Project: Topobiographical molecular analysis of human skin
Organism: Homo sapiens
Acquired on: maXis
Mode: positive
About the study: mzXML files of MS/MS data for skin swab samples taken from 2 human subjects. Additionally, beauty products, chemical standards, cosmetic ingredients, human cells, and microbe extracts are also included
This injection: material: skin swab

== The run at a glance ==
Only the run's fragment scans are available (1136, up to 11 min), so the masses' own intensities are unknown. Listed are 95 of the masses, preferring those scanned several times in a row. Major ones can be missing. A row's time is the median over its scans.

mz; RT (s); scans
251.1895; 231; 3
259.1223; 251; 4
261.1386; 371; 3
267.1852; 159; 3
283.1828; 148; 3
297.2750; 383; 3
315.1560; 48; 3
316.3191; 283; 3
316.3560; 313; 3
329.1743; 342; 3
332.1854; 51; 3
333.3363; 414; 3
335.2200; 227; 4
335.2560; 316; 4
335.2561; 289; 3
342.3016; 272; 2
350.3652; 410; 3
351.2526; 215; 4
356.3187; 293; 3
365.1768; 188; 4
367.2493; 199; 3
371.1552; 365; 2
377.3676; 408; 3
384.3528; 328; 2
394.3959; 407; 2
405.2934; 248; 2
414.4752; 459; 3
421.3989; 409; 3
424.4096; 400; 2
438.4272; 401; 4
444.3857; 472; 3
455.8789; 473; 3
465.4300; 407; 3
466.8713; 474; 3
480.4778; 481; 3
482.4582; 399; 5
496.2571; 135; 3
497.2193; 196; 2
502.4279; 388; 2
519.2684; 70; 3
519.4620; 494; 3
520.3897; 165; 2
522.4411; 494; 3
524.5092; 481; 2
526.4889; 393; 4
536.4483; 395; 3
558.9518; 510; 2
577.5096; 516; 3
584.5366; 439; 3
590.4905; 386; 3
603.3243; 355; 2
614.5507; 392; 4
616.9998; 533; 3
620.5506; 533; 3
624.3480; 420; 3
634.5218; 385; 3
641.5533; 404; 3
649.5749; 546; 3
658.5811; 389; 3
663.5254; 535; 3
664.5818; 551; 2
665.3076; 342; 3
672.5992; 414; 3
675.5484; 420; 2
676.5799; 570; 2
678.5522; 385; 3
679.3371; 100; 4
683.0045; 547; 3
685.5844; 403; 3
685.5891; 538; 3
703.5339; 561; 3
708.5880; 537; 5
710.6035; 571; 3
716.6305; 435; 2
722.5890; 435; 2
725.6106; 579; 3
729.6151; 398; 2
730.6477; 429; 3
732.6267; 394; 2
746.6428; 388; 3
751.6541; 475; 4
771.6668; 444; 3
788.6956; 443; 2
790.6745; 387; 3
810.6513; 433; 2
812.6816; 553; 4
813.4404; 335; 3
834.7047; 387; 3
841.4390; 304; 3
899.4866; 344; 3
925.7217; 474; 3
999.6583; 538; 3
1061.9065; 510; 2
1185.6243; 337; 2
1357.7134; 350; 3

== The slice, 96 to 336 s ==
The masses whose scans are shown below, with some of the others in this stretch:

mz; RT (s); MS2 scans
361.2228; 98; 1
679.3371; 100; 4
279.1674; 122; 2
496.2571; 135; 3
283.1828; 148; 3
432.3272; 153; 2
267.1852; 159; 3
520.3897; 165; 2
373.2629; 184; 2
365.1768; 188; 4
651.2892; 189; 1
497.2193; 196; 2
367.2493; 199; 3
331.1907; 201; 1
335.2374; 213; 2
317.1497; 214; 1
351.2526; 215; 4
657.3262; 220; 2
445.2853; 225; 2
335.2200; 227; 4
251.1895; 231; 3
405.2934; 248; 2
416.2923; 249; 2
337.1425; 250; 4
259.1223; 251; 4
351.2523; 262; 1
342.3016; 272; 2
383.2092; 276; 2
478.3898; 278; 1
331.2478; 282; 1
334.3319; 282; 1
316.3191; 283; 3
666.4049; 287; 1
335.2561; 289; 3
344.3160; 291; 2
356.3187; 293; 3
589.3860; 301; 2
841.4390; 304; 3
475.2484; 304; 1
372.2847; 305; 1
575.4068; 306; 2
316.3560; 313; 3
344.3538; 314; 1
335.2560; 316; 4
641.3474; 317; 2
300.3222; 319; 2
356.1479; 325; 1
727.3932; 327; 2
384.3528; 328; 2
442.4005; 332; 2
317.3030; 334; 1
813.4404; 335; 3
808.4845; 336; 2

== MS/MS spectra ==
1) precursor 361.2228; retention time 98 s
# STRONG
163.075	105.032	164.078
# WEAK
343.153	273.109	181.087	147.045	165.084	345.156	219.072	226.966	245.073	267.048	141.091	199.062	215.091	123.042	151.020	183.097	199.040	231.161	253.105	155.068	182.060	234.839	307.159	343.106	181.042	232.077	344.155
Ion formula probably C16H34NaO7+. This ion alone may not settle the call.
Peaks: 105.032 = C7H5O+ | 163.075 = C10H11O2+ | 181.087 = C10H13O3+

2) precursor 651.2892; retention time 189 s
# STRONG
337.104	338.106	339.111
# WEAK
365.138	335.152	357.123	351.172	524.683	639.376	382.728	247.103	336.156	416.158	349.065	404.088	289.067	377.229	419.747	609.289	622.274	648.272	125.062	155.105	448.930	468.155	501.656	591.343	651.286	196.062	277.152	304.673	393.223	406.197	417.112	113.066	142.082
Likely Platyphyllonol, O=C(CCc1ccc(O)cc1)CC(O)CCc1ccc(O)cc1 or a close isomer (C19H22O4, [2M+Na]+). This ion alone may not settle the call.
Peaks: 155.105 = C9H15O2+ | 277.152 = C18H22NaO+ | 417.112 = C26H18NaO4+ | 651.286 = C38H44NaO8+ (precursor)

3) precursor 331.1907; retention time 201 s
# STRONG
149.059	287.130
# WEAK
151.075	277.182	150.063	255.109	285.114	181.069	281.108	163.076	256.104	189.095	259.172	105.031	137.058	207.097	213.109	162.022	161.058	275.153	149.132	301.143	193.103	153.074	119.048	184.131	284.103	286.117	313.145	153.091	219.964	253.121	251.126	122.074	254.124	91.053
Ion formula probably C20H27O4+.
Peaks: 105.031 = C7H5O+ | 119.048 = C8H7O+ | 137.058 = C8H9O2+ | 149.059 = C9H9O2+ | 149.132 = C11H17+ | 151.075 = C9H11O2+ | 161.058 = C10H9O2+ | 163.076 = C10H11O2+ | 213.109 = C11H17O4+ | 301.143 = C18H21O4+ (C2H6 lost)

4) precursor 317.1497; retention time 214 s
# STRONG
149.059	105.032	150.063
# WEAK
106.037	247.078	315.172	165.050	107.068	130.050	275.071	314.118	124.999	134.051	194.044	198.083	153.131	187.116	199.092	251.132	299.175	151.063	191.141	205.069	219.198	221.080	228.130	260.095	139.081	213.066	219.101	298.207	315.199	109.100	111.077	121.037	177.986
Ion formula probably C17H21N2O4+.
Peaks: 105.032 = C7H5O+ | 107.068 = C4H11O3+ | 124.999 = C4HN2O3+ | 130.050 = C5H8NO3+ | 149.059 = C9H9O2+ | 191.141 = C13H19O+ | 194.044 = C9H8NO4+ | 213.066 = C12H9N2O2+ | 219.101 = C13H15O3+ (C4H6N2O lost) | 221.080 = C12H13O4+ (C5H8N2 lost)

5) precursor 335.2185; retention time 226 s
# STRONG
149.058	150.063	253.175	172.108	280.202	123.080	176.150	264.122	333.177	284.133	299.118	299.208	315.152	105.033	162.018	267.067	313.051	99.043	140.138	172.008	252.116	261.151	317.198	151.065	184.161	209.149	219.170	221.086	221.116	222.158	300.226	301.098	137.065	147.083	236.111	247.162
Ion formula probably C20H31O4+. A better scan would help confirm this.

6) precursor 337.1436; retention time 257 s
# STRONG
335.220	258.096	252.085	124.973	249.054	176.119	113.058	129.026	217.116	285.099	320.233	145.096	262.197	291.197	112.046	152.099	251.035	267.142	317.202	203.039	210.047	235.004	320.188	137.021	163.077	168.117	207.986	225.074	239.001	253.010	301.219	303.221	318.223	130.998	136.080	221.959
Ion formula probably C19H22NaO4+. This ion alone may not settle the call.

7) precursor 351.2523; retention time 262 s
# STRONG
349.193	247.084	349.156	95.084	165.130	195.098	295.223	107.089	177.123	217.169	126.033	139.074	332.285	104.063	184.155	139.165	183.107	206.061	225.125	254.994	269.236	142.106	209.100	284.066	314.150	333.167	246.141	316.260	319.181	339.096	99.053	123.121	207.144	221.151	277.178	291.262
Ion formula probably C21H35O4+.

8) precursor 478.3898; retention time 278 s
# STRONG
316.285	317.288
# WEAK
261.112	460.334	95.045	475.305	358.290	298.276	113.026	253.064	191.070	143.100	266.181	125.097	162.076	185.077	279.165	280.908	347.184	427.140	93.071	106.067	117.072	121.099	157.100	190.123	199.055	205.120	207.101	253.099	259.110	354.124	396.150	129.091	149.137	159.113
Ion formula probably C29H52NO4+.
Peaks: 93.071 = C7H9+ | 121.099 = C9H13+ | 125.097 = C8H13O+ | 129.091 = C7H13O2+ | 157.100 = C12H13+ | 162.076 = C6H12NO4+ | 190.123 = C12H16NO+ | 191.070 = C11H11O3+ | 205.120 = C13H17O2+ | 207.101 = C12H15O3+ | 298.276 = C18H36NO2+ | 316.285 = C18H38NO3+ | 358.290 = C20H40NO4+

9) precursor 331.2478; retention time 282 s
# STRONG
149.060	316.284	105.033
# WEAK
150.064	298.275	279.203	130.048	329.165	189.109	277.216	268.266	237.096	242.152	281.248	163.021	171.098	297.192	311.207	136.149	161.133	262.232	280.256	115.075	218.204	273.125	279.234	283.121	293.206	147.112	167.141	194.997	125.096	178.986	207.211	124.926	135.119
Tentatively 9-(9-hydroxynonoxy)-9-oxononanoic acid, O=C(O)CCCCCCCC(=O)OCCCCCCCCCO (C18H34O5, [M+H]+). A better scan would help confirm this.
Structure candidates for C18H34O5 [M+H]+, most likely first: 9-(9-hydroxynonoxy)-9-oxononanoic acid, O=C(O)CCCCCCCC(=O)OCCCCCCCCCO: 0.56 | something else: 0.44
Peaks: 105.033 = C7H5O+ | 149.060 = C9H9O2+ | 277.216 = C18H29O2+ (3 H2O lost)

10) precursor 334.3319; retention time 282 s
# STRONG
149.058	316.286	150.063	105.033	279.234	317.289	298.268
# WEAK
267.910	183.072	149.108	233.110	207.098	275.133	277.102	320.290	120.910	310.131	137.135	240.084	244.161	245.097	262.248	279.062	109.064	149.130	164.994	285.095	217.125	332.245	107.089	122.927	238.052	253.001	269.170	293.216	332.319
Ion formula probably C19H44NO3+. This ion alone may not settle the call. Much of the strong signal is not assigned to this ion.

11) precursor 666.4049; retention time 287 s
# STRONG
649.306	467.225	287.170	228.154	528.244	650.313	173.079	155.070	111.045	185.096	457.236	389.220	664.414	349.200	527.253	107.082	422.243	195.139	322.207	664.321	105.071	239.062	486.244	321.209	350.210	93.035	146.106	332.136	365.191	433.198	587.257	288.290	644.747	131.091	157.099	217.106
Ion formula probably C32H60NO13+. This ion alone may not settle the call.

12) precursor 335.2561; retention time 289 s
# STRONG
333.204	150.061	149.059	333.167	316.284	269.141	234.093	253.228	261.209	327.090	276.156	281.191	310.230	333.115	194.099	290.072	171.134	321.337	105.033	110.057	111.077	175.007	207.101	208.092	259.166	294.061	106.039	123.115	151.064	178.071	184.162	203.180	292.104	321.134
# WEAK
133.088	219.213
Ion formula probably C19H36NaO3+. This ion alone may not settle the call.

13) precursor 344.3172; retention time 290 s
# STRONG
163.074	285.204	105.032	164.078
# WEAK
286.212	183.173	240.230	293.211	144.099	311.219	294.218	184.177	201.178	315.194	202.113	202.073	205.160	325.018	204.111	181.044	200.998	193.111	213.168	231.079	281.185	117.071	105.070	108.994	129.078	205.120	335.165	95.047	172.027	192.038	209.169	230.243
Ion formula probably C20H42NO3+.

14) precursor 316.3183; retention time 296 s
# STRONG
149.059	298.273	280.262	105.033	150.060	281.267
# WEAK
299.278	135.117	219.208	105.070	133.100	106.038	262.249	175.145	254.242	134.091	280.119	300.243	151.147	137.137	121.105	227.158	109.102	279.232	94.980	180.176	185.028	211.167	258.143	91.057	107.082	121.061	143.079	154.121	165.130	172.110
Ion formula probably C19H42NO2+. A better scan would help confirm this.

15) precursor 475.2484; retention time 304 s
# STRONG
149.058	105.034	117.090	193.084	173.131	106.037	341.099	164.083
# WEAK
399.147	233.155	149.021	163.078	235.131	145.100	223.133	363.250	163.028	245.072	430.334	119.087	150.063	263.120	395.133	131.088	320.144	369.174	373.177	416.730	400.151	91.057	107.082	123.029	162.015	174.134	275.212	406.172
Ion formula probably C30H35O5+.
Structure candidates for C30H34O5 [M+H]+, most likely first: CCc1ccc(OC(CC)CCOc2ccc(CCC(=O)O)c(C)c2)c(C(=O)c2ccccc2)c1: 0.20 | CCc1ccc(OC(C)CCCOc2ccc(CCC(=O)O)c(C)c2)c(C(=O)c2ccccc2)c1: 0.06 | CCc1ccc(OC(C)CCOc2ccc(CCC(=O)OC)c(C)c2)c(C(=O)c2ccccc2)c1: 0.03 | something else: 0.71
Peaks: 105.034 = C7H5O+ | 117.090 = C6H13O2+ | 123.029 = C3H7O5+ | 145.100 = C11H13+ | 149.021 = C8H5O3+ | 149.058 = C9H9O2+ | 173.131 = C13H17+ | 193.084 = C11H13O3+ | 223.133 = C13H19O3+ | 233.155 = C15H21O2+ | 235.131 = C14H19O3+ | 373.177 = C25H25O3+

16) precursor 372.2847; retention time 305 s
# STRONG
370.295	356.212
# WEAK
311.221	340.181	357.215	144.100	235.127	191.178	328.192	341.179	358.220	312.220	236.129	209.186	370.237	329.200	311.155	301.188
The ion is C19H38N3O4+. A better scan would help confirm this. Much of the strong signal is not assigned to this ion.

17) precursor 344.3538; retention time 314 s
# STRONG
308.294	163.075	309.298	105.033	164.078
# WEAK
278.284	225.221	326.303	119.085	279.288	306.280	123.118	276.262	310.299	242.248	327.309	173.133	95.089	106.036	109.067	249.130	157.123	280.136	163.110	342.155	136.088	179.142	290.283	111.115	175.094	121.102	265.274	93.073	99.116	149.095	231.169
Ion formula probably C21H46NO2+. A better scan would help confirm this. Much of the strong signal is not assigned to this ion.

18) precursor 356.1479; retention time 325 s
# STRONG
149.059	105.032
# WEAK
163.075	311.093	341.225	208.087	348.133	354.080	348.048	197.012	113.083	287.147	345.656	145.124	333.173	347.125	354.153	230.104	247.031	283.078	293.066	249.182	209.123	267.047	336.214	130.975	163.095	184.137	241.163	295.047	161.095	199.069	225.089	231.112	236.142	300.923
Ion formula probably C20H22NO5+.
Peaks: 105.032 = C7H5O+ | 149.059 = C9H9O2+ | 163.075 = C10H11O2+ | 311.093 = C18H15O5+ (C2H7N lost)

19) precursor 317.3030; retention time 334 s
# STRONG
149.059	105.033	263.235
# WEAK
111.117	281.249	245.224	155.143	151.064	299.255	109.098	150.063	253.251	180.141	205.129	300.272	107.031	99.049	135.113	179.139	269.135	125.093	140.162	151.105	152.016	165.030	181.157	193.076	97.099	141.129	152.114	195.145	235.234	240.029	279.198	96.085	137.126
Ion formula probably C19H41O3+. This spectrum alone may not be enough to confirm it.

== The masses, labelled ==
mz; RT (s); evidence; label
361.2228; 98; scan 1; tentatively C16H34NaO7+
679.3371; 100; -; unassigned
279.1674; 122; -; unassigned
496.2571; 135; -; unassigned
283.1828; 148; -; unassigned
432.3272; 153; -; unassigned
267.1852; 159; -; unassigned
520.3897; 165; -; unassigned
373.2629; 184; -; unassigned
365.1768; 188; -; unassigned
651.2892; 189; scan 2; likely Platyphyllonol or an isomer, C19H22O4 [2M+Na]+
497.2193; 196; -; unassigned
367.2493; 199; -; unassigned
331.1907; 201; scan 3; tentatively C20H27O4+
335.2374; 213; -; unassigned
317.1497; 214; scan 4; tentatively C17H21N2O4+
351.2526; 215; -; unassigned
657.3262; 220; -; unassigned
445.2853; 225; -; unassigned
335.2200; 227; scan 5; tentatively C20H31O4+
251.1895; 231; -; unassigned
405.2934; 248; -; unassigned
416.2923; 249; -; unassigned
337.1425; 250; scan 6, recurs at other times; tentatively C19H22NaO4+ (perhaps background, or a peak's tail)
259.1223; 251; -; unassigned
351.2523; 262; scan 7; tentatively C21H35O4+
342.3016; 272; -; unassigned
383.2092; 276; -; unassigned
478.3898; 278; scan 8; tentatively C29H52NO4+
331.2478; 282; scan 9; tentatively 9-(9-hydroxynonoxy)-9-oxononanoic acid, C18H34O5 [M+H]+
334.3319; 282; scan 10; tentatively C19H44NO3+ (the spectrum may be mixed)
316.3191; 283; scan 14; tentatively C19H42NO2+
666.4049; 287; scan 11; tentatively C32H60NO13+
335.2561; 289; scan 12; tentatively C19H36NaO3+
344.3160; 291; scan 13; tentatively C20H42NO3+
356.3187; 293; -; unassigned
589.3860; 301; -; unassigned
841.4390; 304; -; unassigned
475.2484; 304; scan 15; tentatively C30H35O5+
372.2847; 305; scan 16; probably C19H38N3O4+ (the spectrum may be mixed)
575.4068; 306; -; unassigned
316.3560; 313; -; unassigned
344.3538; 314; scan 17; tentatively C21H46NO2+ (the spectrum may be mixed)
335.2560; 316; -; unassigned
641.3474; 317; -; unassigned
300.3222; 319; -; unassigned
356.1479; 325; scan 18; tentatively C20H22NO5+
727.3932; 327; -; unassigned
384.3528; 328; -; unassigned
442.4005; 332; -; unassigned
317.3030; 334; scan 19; tentatively C19H41O3+
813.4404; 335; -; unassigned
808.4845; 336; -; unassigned